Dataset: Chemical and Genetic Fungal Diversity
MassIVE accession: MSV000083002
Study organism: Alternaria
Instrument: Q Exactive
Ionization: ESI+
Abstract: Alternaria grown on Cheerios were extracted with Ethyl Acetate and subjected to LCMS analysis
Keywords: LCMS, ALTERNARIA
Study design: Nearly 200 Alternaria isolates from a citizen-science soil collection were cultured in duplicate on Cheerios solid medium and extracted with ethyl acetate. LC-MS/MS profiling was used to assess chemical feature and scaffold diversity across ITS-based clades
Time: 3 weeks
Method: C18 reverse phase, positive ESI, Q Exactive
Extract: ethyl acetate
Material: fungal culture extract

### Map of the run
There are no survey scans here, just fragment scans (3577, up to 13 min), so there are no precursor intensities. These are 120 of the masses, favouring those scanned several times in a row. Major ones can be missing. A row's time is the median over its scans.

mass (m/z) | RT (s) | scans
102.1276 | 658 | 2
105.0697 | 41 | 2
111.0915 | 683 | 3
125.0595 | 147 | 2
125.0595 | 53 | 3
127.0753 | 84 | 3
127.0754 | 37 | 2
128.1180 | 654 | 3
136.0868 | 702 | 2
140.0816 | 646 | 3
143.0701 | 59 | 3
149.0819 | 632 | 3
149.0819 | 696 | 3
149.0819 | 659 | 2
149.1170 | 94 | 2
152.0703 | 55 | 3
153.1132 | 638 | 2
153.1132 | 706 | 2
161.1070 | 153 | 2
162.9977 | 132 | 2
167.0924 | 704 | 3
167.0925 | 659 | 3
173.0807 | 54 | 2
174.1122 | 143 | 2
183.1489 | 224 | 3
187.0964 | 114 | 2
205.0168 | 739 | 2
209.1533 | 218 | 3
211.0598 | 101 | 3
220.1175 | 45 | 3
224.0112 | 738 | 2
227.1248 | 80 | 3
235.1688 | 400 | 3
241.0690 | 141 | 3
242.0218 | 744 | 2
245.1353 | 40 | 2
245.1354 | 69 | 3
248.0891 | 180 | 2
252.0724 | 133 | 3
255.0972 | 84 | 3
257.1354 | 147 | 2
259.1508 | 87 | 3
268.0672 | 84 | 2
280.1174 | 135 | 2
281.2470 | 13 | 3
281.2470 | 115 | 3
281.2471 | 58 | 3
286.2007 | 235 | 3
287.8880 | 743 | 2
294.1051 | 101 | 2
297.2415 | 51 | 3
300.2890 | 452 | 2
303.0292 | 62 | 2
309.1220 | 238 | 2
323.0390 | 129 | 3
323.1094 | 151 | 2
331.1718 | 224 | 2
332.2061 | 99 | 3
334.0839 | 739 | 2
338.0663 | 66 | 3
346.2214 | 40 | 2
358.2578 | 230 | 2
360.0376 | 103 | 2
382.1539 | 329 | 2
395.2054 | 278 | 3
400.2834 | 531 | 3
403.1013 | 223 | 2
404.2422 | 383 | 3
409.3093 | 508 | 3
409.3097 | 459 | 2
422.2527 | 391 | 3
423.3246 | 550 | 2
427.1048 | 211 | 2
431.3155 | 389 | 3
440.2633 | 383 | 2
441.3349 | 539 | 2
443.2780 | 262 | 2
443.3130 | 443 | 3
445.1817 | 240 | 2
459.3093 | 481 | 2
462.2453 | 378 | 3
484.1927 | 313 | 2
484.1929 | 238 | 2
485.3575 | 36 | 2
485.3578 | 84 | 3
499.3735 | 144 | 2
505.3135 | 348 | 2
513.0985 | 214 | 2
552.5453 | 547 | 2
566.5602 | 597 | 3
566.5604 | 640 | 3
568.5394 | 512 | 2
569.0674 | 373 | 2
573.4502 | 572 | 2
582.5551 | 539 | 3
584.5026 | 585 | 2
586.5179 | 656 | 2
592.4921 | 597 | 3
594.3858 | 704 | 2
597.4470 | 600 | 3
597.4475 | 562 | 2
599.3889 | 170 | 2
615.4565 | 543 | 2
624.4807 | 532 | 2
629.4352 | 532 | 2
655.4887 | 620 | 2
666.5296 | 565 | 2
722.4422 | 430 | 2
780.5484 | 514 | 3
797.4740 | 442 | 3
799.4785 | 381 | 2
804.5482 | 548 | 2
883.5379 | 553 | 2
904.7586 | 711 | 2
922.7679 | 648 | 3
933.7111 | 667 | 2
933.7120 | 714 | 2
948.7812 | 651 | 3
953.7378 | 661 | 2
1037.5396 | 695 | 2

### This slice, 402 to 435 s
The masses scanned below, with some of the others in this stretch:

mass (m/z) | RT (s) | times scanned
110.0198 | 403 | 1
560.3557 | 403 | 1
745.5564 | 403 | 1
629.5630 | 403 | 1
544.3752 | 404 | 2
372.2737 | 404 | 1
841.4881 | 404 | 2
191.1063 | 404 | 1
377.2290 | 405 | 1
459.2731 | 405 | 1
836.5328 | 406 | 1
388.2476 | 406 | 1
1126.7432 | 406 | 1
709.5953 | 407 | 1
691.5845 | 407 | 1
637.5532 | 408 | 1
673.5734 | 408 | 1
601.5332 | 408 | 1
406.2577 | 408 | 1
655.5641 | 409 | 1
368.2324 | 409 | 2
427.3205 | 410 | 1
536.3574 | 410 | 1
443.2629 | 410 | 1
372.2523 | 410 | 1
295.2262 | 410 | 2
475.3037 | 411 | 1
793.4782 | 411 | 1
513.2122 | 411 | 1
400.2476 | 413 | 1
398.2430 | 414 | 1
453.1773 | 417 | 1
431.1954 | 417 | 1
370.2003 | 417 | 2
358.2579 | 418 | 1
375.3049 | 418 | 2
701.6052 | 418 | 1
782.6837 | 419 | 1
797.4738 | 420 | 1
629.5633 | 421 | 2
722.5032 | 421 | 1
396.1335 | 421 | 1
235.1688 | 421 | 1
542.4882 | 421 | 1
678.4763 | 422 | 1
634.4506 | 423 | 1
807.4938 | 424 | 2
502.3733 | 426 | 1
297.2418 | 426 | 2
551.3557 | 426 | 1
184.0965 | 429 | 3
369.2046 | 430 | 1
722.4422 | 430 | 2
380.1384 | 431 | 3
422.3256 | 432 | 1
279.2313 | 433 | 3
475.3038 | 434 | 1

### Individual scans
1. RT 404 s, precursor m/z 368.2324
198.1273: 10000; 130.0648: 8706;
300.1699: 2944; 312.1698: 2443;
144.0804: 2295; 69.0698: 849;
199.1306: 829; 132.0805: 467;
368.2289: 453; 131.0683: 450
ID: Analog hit: Tryprostatin B | CC(C)=CCc1[nH]c2ccccc2c1CC1NC(=O)C2CCCN2C1=O | [M+H]+ | delta +16.0313 | +CH4. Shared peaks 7, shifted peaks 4. Ion C22H30N3O2+, neutral C22H29N3O2. Treat the relationship as a lead only.
Annotated peaks:
368.2289: C22H30N3O2+ (precursor)
312.1698: C18H22N3O2+ (C4H8 lost)
300.1699: C17H22N3O2+ (C5H8 lost)
198.1273: C14H16N+
130.0648: C9H8N+
69.0698: C5H9+

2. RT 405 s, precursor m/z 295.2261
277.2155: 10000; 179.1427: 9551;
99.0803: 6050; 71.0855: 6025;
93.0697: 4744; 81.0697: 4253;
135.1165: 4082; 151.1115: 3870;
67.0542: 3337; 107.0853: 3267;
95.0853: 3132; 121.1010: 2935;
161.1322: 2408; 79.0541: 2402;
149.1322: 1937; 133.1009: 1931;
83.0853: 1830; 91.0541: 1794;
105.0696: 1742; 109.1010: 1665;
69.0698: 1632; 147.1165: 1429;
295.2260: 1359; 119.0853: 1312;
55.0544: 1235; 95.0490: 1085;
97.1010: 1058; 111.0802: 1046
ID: Ion formula C18H31O3+; adduct and structure open.
Annotated peaks:
295.2260: C18H31O3+ (precursor)
277.2155: C18H29O2+ (H2O lost)
179.1427: C12H19O+
161.1322: C12H17+
151.1115: C10H15O+
149.1322: C11H17+
147.1165: C11H15+
135.1165: C10H15+
133.1009: C10H13+
121.1010: C9H13+
119.0853: C9H11+
111.0802: C7H11O+
109.1010: C8H13+
107.0853: C8H11+
105.0696: C8H9+
99.0803: C6H11O+
97.1010: C7H13+
95.0853: C7H11+
95.0490: C6H7O+
93.0697: C7H9+
91.0541: C7H7+
83.0853: C6H11+
81.0697: C6H9+
79.0541: C6H7+
71.0855: C5H11+
69.0698: C5H9+
67.0542: C5H7+
55.0544: C4H7+

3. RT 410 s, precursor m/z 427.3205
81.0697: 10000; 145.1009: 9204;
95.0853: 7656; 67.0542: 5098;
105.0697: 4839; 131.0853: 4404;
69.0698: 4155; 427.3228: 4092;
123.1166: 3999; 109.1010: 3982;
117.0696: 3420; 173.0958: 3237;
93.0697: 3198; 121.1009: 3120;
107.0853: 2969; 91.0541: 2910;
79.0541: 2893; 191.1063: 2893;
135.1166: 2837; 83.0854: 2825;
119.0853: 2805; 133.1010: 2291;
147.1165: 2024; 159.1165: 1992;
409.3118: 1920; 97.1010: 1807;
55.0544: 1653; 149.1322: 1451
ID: Ion formula C28H43O3+; adduct and structure open. Class: Steroids and steroid derivatives.
Annotated peaks:
427.3228: C28H43O3+ (precursor)
191.1063: C12H15O2+
173.0958: C12H13O+
159.1165: C12H15+
149.1322: C11H17+
147.1165: C11H15+
145.1009: C11H13+
135.1166: C10H15+
133.1010: C10H13+
131.0853: C10H11+
123.1166: C9H15+
121.1009: C9H13+
119.0853: C9H11+
117.0696: C9H9+
109.1010: C8H13+
107.0853: C8H11+
105.0697: C8H9+
97.1010: C7H13+
95.0853: C7H11+
93.0697: C7H9+
91.0541: C7H7+
83.0854: C6H11+
81.0697: C6H9+
79.0541: C6H7+
69.0698: C5H9+
67.0542: C5H7+
55.0544: C4H7+

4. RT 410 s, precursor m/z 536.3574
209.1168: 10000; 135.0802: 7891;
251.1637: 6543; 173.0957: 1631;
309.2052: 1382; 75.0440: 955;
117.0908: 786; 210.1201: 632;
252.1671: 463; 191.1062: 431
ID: C30H50NO7+; most likely C30H46O7 as [M+NH4]+. No structure assigned. Class: Benzene and substituted derivatives.
Annotated peaks:
309.2052: C18H29O4+
251.1637: C15H23O3+
209.1168: C12H17O3+
191.1062: C12H15O2+
173.0957: C12H13O+
135.0802: C9H11O+
117.0908: C6H13O2+
75.0440: C3H7O2+

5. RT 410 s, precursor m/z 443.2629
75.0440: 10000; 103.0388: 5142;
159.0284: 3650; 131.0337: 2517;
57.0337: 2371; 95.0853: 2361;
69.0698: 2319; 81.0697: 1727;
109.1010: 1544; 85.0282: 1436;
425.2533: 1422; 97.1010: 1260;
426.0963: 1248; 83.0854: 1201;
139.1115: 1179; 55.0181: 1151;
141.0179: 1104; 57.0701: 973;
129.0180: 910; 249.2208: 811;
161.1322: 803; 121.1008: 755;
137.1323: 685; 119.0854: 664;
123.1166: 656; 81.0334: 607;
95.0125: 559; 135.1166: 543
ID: Tentative composition C23H39O8+.
Annotated peaks:
425.2533: C23H37O7+ (H2O lost)
249.2208: C17H29O+
161.1322: C12H17+
159.0284: C6H7O5+
141.0179: C6H5O4+
139.1115: C9H15O+
137.1323: C10H17+
135.1166: C10H15+
131.0337: C5H7O4+
129.0180: C5H5O4+
123.1166: C9H15+
121.1008: C9H13+
119.0854: C9H11+
109.1010: C8H13+
103.0388: C4H7O3+
97.1010: C7H13+
95.0853: C7H11+
95.0125: C5H3O2+
85.0282: C4H5O2+
83.0854: C6H11+
81.0697: C6H9+
81.0334: C5H5O+
75.0440: C3H7O2+
69.0698: C5H9+
57.0701: C4H9+
57.0337: C3H5O+
55.0181: C3H3O+

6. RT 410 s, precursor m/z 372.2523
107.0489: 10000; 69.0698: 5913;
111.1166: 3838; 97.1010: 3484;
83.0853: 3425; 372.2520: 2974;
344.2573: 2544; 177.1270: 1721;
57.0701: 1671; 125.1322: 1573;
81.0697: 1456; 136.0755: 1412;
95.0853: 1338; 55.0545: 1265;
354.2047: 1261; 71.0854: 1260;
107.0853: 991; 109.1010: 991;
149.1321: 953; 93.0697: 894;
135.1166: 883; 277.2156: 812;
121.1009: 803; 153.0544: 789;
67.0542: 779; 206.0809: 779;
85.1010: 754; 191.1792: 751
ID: C23H34NO3+; most likely C23H33NO3 as [M+H]+. No structure assigned. Class: Carboxylic acids and derivatives.
Annotated peaks:
372.2520: C23H34NO3+ (precursor)
344.2573: C22H34NO2+ (CO lost)
277.2156: C18H29O2+ (C5H5NO lost)
206.0809: C11H12NO3+
191.1792: C14H23+
177.1270: C12H17O+
153.0544: C8H9O3+
149.1321: C11H17+
136.0755: C8H10NO+
135.1166: C10H15+
125.1322: C9H17+
121.1009: C9H13+
111.1166: C8H15+
109.1010: C8H13+
107.0853: C8H11+
107.0489: C7H7O+
97.1010: C7H13+
95.0853: C7H11+
93.0697: C7H9+
85.1010: C6H13+
83.0853: C6H11+
81.0697: C6H9+
71.0854: C5H11+
69.0698: C5H9+
67.0542: C5H7+
57.0701: C4H9+
55.0545: C4H7+
Candidates for C23H33NO3 [M+H]+, with the chance of each:
11% CCCCCCC=CCCCCCC1=NC(Cc2ccc(O)cc2)C(=O)O1 (in silico)
89% none of these

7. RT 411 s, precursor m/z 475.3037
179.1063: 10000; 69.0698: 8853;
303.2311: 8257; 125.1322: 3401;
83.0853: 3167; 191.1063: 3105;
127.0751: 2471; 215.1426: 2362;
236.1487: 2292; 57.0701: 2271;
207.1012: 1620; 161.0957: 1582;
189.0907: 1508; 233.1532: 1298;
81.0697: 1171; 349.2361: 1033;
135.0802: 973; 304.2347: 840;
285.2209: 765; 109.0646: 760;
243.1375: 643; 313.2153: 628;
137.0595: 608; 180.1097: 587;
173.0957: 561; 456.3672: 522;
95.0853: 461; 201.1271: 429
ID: Ion formula C28H43O6+; adduct and structure open. Class: Prenol lipids.
Annotated peaks:
349.2361: C21H33O4+
313.2153: C21H29O2+
303.2311: C20H31O2+
285.2209: C20H29O+
243.1375: C16H19O2+
233.1532: C15H21O2+
215.1426: C15H19O+
207.1012: C12H15O3+
201.1271: C14H17O+
191.1063: C12H15O2+
189.0907: C12H13O2+
179.1063: C11H15O2+
173.0957: C12H13O+
161.0957: C11H13O+
137.0595: C8H9O2+
135.0802: C9H11O+
127.0751: C7H11O2+
125.1322: C9H17+
109.0646: C7H9O+
95.0853: C7H11+
83.0853: C6H11+
81.0697: C6H9+
69.0698: C5H9+
57.0701: C4H9+

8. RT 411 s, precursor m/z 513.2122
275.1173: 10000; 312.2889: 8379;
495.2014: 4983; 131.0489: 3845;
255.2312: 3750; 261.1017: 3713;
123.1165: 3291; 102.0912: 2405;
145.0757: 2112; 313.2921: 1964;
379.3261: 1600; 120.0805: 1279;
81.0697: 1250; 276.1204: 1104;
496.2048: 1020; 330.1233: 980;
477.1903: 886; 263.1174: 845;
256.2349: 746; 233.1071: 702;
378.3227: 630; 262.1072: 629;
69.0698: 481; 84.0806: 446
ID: C29H29N4O5+; most likely C29H28N4O5 as [M+H]+. No structure assigned. Class: Carboxylic acids and derivatives.
Annotated peaks:
495.2014: C29H27N4O4+ (H2O lost)
477.1903: C29H25N4O3+ (2 H2O lost)
330.1233: C20H16N3O2+
275.1173: C18H15N2O+
263.1174: C17H15N2O+
261.1017: C17H13N2O+
233.1071: C16H13N2+
145.0757: C9H9N2+
131.0489: C9H7O+
123.1165: C9H15+
120.0805: C8H10N+
102.0912: C5H12NO+
84.0806: C5H10N+
81.0697: C6H9+
69.0698: C5H9+

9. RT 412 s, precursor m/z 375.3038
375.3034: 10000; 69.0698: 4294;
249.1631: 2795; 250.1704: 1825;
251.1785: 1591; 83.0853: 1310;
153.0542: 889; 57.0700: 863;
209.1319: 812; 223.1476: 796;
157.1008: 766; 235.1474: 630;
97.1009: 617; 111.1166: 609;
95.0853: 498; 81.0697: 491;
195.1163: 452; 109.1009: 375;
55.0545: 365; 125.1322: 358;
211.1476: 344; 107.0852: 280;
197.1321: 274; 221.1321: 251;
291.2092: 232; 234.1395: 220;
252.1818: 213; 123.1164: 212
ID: Ion formula C28H39+; adduct and structure open.
Annotated peaks:
375.3034: C28H39+ (precursor)
291.2092: C22H27+ (C6H12 lost)
251.1785: C19H23+
250.1704: C19H22+•
249.1631: C19H21+
235.1474: C18H19+
223.1476: C17H19+
221.1321: C17H17+
211.1476: C16H19+
209.1319: C16H17+
197.1321: C15H17+
195.1163: C15H15+
157.1008: C12H13+
125.1322: C9H17+
123.1164: C9H15+
111.1166: C8H15+
109.1009: C8H13+
107.0852: C8H11+
97.1009: C7H13+
95.0853: C7H11+
83.0853: C6H11+
81.0697: C6H9+
69.0698: C5H9+
57.0700: C4H9+
55.0545: C4H7+

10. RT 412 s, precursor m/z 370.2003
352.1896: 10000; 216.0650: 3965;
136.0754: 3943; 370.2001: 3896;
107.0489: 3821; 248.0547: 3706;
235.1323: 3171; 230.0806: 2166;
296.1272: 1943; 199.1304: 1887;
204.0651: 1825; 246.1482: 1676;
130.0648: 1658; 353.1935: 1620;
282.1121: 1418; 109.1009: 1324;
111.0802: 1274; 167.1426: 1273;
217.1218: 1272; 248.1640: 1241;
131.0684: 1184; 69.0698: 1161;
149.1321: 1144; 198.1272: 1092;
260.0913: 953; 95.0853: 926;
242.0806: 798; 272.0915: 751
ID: Ion formula C22H28NO4+; adduct and structure open.
Annotated peaks:
370.2001: C22H28NO4+ (precursor)
352.1896: C22H26NO3+ (H2O lost)
296.1272: C18H18NO3+ (C4H10O lost)
282.1121: C17H16NO3+ (C5H12O lost)
272.0915: C15H14NO4+ (C7H14 lost)
260.0913: C14H14NO4+
248.1640: C15H22NO2+
246.1482: C15H20NO2+
242.0806: C14H12NO3+
235.1323: C14H19O3+
230.0806: C13H12NO3+
217.1218: C14H17O2+
216.0650: C12H10NO3+
204.0651: C11H10NO3+
198.1272: C14H16N+
167.1426: C11H19O+
149.1321: C11H17+
136.0754: C8H10NO+
130.0648: C9H8N+
111.0802: C7H11O+
109.1009: C8H13+
107.0489: C7H7O+
95.0853: C7H11+
69.0698: C5H9+

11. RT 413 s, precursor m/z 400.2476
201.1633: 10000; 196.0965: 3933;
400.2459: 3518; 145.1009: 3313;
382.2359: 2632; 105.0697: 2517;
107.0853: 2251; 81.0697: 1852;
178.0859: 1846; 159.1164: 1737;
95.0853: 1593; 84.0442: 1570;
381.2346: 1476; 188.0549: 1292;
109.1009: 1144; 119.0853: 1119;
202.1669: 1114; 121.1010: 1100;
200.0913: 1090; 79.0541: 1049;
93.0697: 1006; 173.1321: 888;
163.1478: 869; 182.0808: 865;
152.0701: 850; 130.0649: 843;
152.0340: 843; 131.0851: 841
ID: Level 3: C24H33NO4 | [M+H]+ | Altersetin or isomer | C1=CC2CC(C)CCC2C(C)(C(O)=C2C(=O)C(C(C)O)N=C2O)C1C=CC=CC The isomer CC=CC=CC1C=CC2CC(C)CCC2C1(C)C(=O)c1c(O)[nH]c(C(C)O)c1O fits about as well. Compound class: Organoheterocyclic compounds > Pyrrolines.
Annotated peaks:
400.2459: C24H34NO4+ (precursor)
382.2359: C24H32NO3+ (H2O lost)
201.1633: C15H21+
196.0965: C10H14NO3+
182.0808: C9H12NO3+
178.0859: C10H12NO2+
173.1321: C13H17+
163.1478: C12H19+
159.1164: C12H15+
152.0701: C8H10NO2+
152.0340: C7H6NO3+
145.1009: C11H13+
131.0851: C10H11+
121.1010: C9H13+
119.0853: C9H11+
109.1009: C8H13+
107.0853: C8H11+
105.0697: C8H9+
95.0853: C7H11+
93.0697: C7H9+
84.0442: C4H6NO+
81.0697: C6H9+
79.0541: C6H7+

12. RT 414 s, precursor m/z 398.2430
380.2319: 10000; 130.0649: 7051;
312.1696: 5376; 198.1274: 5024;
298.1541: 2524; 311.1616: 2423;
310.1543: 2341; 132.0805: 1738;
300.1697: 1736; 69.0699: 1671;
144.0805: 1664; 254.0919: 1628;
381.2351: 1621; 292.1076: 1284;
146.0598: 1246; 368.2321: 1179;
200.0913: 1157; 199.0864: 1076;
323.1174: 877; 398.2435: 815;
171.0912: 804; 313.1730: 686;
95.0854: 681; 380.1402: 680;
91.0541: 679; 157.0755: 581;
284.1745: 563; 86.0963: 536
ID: C23H32N3O3+; most likely C23H31N3O3 as [M+H]+. No structure assigned.
Annotated peaks:
398.2435: C23H32N3O3+ (precursor)
380.2319: C23H30N3O2+ (H2O lost)
368.2321: C22H30N3O2+ (CH2O lost)
312.1696: C18H22N3O2+ (C5H10O lost)
311.1616: C18H21N3O2+•
310.1543: C18H20N3O2+ (C5H12O lost)
300.1697: C17H22N3O2+ (C6H10O lost)
298.1541: C17H20N3O2+
284.1745: C17H22N3O+
254.0919: C14H12N3O2+
199.0864: C12H11N2O+
198.1274: C14H16N+
171.0912: C11H11N2+
157.0755: C10H9N2+
146.0598: C9H8NO+
144.0805: C10H10N+
132.0805: C9H10N+
130.0649: C9H8N+
95.0854: C7H11+
91.0541: C7H7+
86.0963: C5H12N+
69.0699: C5H9+

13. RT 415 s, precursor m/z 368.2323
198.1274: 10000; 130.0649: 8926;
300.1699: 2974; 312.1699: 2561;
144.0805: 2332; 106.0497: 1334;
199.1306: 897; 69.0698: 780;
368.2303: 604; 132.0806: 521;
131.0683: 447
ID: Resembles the [M+H]+ spectrum of Tryprostatin B (CC(C)=CCc1[nH]c2ccccc2c1CC1NC(=O)C2CCCN2C1=O, m/z 352.2020); the precursor differs by +CH4. 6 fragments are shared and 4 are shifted. Ion C22H30N3O2+, neutral C22H29N3O2. The scaffold is a hypothesis.
Annotated peaks:
368.2303: C22H30N3O2+ (precursor)
312.1699: C18H22N3O2+ (C4H8 lost)
300.1699: C17H22N3O2+ (C5H8 lost)
198.1274: C14H16N+
130.0649: C9H8N+
69.0698: C5H9+

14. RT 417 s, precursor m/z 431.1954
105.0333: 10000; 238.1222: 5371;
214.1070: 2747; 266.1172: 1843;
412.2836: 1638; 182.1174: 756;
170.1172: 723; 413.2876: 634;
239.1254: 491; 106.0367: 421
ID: Tentative composition C26H27N2O4+.
Annotated peaks:
266.1172: C17H16NO2+
238.1222: C16H16NO+
214.1070: C10H16NO4+
182.1174: C10H16NO2+
170.1172: C9H16NO2+
105.0333: C7H5O+

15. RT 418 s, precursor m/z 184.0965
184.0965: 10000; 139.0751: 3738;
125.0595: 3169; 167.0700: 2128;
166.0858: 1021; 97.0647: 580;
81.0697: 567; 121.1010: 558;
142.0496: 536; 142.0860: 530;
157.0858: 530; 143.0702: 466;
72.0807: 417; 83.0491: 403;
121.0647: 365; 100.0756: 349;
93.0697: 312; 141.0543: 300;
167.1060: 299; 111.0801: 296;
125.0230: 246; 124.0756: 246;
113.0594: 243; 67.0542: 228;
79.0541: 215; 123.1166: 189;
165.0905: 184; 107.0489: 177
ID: C9H14NO3+; most likely C9H13NO3 as [M+H]+. No structure assigned.
Annotated peaks:
184.0965: C9H14NO3+ (precursor)
167.0700: C9H11O3+ (NH3 lost)
166.0858: C9H12NO2+ (H2O lost)
157.0858: C8H13O3+ (HCN lost)
143.0702: C7H11O3+ (C2H3N lost)
142.0860: C7H12NO2+ (C2H2O lost)
142.0496: C6H8NO3+ (C3H6 lost)
141.0543: C7H9O3+ (C2H5N lost)
139.0751: C8H11O2+ (CH3NO lost)
125.0595: C7H9O2+ (C2H5NO lost)
125.0230: C6H5O3+ (C3H9N lost)
124.0756: C7H10NO+ (C2H4O2 lost)
121.0647: C8H9O+ (CH5NO2 lost)
113.0594: C6H9O2+ (C3H5NO lost)
111.0801: C7H11O+ (C2H3NO2 lost)
107.0489: C7H7O+ (C2H7NO2 lost)
100.0756: C5H10NO+ (C4H4O2 lost)
97.0647: C6H9O+ (C3H5NO2 lost)
93.0697: C7H9+ (C2H5NO3 lost)
83.0491: C5H7O+
81.0697: C6H9+
79.0541: C6H7+
72.0807: C4H10N+
67.0542: C5H7+
Candidates for C9H13NO3 [M+H]+, with the chance of each:
20% 3-Aipta, CC(=O)C1=C(O)C(C(C)C)NC1=O
80% none of these

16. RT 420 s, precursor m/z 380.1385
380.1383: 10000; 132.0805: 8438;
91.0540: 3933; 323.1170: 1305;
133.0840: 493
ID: Ion formula C24H18N3O2+; adduct and structure open. Class: Pyrimidodiazepines.
Annotated peaks:
380.1383: C24H18N3O2+ (precursor)
323.1170: C22H15N2O+ (C2H3NO lost)
132.0805: C9H10N+
91.0540: C7H7+

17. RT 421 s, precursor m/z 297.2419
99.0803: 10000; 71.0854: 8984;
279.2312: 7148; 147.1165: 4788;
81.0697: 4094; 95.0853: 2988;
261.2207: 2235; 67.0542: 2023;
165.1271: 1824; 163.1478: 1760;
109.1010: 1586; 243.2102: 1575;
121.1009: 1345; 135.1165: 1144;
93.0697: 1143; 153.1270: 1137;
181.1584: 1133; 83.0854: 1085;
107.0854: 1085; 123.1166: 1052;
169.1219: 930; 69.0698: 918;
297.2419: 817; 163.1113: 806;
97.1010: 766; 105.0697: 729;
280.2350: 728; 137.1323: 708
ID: Ion formula C18H33O3+; adduct and structure open.
Annotated peaks:
297.2419: C18H33O3+ (precursor)
279.2312: C18H31O2+ (H2O lost)
261.2207: C18H29O+ (2 H2O lost)
243.2102: C18H27+ (3 H2O lost)
181.1584: C12H21O+
169.1219: C10H17O2+
165.1271: C11H17O+
163.1478: C12H19+
163.1113: C11H15O+
153.1270: C10H17O+
147.1165: C11H15+
137.1323: C10H17+
135.1165: C10H15+
123.1166: C9H15+
121.1009: C9H13+
109.1010: C8H13+
107.0854: C8H11+
105.0697: C8H9+
99.0803: C6H11O+
97.1010: C7H13+
95.0853: C7H11+
93.0697: C7H9+
83.0854: C6H11+
81.0697: C6H9+
71.0854: C5H11+
69.0698: C5H9+
67.0542: C5H7+

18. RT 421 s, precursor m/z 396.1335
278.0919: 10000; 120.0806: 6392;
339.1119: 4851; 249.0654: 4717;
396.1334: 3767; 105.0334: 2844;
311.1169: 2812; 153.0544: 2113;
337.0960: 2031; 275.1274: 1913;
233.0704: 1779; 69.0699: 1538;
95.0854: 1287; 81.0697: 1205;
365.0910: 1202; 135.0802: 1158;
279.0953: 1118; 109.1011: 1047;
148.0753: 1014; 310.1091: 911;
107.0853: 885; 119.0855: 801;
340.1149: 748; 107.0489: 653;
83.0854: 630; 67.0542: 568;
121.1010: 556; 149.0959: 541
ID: C24H17N3O3, [M+H]+: 6'-methyl-3-phenylspiro[oxirane-2,7'-quinazolino[3,2-a][1,4]benzodiazepine]-5',13'-dione or an isomer (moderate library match). CN1C(=O)c2ccccc2-n2c(nc3ccccc3c2=O)C12OC2c1ccccc1. (Organoheterocyclic compounds > Pyrimidodiazepines).
Annotated peaks:
396.1334: C24H18N3O3+ (precursor)
365.0910: C23H13N2O3+ (CH5N lost)
339.1119: C22H15N2O2+ (C2H3NO lost)
337.0960: C22H13N2O2+ (C2H5NO lost)
311.1169: C21H15N2O+ (C3H3NO2 lost)
278.0919: C16H12N3O2+
249.0654: C15H9N2O2+
233.0704: C15H9N2O+
148.0753: C9H10NO+
120.0806: C8H10N+
107.0489: C7H7O+
105.0334: C7H5O+

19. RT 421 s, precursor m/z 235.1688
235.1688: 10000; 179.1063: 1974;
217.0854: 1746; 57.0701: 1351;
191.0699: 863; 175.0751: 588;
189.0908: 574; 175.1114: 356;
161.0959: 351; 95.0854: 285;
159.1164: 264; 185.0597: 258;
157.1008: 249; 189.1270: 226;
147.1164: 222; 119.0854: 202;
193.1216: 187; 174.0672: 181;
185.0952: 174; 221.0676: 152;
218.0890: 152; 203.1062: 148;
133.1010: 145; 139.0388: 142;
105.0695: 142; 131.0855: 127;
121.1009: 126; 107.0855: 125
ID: C15H23O2+; most likely C15H22O2 as [M+H]+. No structure assigned.
Annotated peaks:
235.1688: C15H23O2+ (precursor)
193.1216: C12H17O2+ (C3H6 lost)
189.1270: C13H17O+ (C2H6O lost)
179.1063: C11H15O2+ (C4H8 lost)
175.1114: C12H15O+ (C3H8O lost)
161.0959: C11H13O+ (C4H10O lost)
159.1164: C12H15+ (C3H8O2 lost)
157.1008: C12H13+
147.1164: C11H15+ (C4H8O2 lost)
133.1010: C10H13+
131.0855: C10H11+
121.1009: C9H13+
119.0854: C9H11+
107.0855: C8H11+
105.0695: C8H9+
95.0854: C7H11+
57.0701: C4H9+
Candidates for C15H22O2 [M+H]+, with the chance of each:
38% 3,5-Ditert-butyl-4-hydroxybenzaldehyde, CC(C)(C)c1cc(C=O)cc(C(C)(C)C)c1O
19% 3,5-Di-tert-butylsalicylaldehyde, CC(C)(C)c1cc(C=O)c(O)c(C(C)(C)C)c1
4% 3,5-Di-tert-butylbenzoic acid, CC(C)(C)c1cc(C(=O)O)cc(C(C)(C)C)c1
39% none of these

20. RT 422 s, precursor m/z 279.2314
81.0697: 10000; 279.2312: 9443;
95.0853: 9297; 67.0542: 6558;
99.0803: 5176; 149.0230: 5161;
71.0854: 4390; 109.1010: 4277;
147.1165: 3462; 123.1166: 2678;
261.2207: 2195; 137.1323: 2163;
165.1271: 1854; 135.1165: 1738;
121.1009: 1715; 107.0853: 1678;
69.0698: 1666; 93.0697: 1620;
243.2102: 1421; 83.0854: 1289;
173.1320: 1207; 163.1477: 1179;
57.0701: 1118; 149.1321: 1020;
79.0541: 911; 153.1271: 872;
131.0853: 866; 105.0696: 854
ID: Ion formula C18H31O2+; adduct and structure open. Class: Fatty Acyls.
Annotated peaks:
279.2312: C18H31O2+ (precursor)
261.2207: C18H29O+ (H2O lost)
243.2102: C18H27+ (2 H2O lost)
165.1271: C11H17O+
163.1477: C12H19+
153.1271: C10H17O+
149.1321: C11H17+
147.1165: C11H15+
137.1323: C10H17+
135.1165: C10H15+
131.0853: C10H11+
123.1166: C9H15+
121.1009: C9H13+
109.1010: C8H13+
107.0853: C8H11+
105.0696: C8H9+
99.0803: C6H11O+
95.0853: C7H11+
93.0697: C7H9+
83.0854: C6H11+
81.0697: C6H9+
79.0541: C6H7+
71.0854: C5H11+
69.0698: C5H9+
67.0542: C5H7+
57.0701: C4H9+

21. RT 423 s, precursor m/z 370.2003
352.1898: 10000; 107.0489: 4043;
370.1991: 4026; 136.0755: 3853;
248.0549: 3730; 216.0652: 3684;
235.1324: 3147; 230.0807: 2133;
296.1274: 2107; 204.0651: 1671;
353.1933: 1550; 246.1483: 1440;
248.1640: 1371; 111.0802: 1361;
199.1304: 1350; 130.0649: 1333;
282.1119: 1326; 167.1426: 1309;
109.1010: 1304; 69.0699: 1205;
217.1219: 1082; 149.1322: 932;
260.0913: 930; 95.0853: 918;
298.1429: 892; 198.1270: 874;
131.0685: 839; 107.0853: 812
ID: Ion formula C22H28NO4+; adduct and structure open.
Annotated peaks:
370.1991: C22H28NO4+ (precursor)
352.1898: C22H26NO3+ (H2O lost)
298.1429: C18H20NO3+ (C4H8O lost)
296.1274: C18H18NO3+ (C4H10O lost)
282.1119: C17H16NO3+ (C5H12O lost)
260.0913: C14H14NO4+
248.1640: C15H22NO2+
246.1483: C15H20NO2+
235.1324: C14H19O3+
230.0807: C13H12NO3+
217.1219: C14H17O2+
216.0652: C12H10NO3+
204.0651: C11H10NO3+
198.1270: C14H16N+
167.1426: C11H19O+
149.1322: C11H17+
136.0755: C8H10NO+
130.0649: C9H8N+
111.0802: C7H11O+
109.1010: C8H13+
107.0853: C8H11+
107.0489: C7H7O+
95.0853: C7H11+
69.0699: C5H9+

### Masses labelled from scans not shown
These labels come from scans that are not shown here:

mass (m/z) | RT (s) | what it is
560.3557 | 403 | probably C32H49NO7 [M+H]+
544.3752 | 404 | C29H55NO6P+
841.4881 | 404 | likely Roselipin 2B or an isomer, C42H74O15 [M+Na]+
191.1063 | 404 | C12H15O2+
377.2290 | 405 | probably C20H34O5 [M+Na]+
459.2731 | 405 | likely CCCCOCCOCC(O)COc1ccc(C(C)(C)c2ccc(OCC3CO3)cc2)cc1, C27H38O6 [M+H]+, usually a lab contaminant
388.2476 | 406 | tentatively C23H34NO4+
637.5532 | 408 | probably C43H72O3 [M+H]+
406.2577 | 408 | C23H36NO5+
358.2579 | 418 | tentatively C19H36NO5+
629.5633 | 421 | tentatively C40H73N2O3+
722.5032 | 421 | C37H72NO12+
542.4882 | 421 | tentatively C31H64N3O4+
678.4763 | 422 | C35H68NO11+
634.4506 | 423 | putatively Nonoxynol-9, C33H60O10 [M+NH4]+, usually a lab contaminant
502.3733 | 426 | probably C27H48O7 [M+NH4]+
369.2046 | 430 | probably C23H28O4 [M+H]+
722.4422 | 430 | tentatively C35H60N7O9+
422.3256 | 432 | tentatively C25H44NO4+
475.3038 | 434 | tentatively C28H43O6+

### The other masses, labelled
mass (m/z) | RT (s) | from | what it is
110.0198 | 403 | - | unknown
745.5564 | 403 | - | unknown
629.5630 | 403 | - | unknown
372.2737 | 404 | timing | probably [M+NH4]+ of the molecule that gives 377.2290 (C20H34O5)
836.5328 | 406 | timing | probably [M+NH4]+ of the molecule that gives 841.4881 (likely Roselipin 2B or an isomer)
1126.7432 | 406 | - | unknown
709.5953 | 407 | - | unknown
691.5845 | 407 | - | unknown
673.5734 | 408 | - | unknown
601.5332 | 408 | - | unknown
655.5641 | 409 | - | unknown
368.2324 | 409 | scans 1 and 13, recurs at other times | probably C22H29N3O2 [M+H]+ (perhaps background, or a peak's tail)
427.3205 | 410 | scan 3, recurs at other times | C28H43O3+ (perhaps background, or a peak's tail)
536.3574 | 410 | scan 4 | probably C30H46O7 [M+NH4]+
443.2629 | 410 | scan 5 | tentatively C23H39O8+
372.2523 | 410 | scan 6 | probably C23H33NO3 [M+H]+
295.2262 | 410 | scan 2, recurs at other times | C18H31O3+ (perhaps background, or a peak's tail)
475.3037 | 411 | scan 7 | C28H43O6+
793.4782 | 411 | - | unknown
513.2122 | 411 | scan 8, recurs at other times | probably C29H28N4O5 [M+H]+ (perhaps background, or a peak's tail)
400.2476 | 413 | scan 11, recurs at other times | tentatively Altersetin or an isomer, C24H33NO4 [M+H]+ (perhaps background, or a peak's tail)
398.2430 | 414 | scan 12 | probably C23H31N3O3 [M+H]+
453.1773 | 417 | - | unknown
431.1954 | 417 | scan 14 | tentatively C26H27N2O4+
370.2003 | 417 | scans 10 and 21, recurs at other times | C22H28NO4+ (perhaps background, or a peak's tail)
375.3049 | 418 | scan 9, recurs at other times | C28H39+ (perhaps background, or a peak's tail)
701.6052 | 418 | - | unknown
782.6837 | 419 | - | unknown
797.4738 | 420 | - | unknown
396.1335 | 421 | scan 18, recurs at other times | tentatively 6'-methyl-3-phenylspiro[oxirane-2,7'-quinazolino[3,2-a][1,4]benzodiazepine]-5',13'-dione or an isomer, C24H17N3O3 [M+H]+ (perhaps background, or a peak's tail)
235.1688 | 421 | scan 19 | probably C15H22O2 [M+H]+
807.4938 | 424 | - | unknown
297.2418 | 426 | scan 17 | C18H33O3+
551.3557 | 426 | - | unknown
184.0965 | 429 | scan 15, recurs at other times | probably C9H13NO3 [M+H]+ (perhaps background, or a peak's tail)
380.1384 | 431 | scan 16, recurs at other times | C24H18N3O2+ (perhaps background, or a peak's tail)
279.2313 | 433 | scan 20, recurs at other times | C18H31O2+ (perhaps background, or a peak's tail)

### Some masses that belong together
- At 404 s, 2 masses probably come from one molecule, likely Roselipin 2B or an isomer (C42H74O15): 841.4881 [M+Na]+ and 836.5328 [M+NH4]+.
- At 405 s, 2 masses probably come from one molecule, C20H34O5: 377.2290 [M+Na]+ and 372.2737 [M+NH4]+.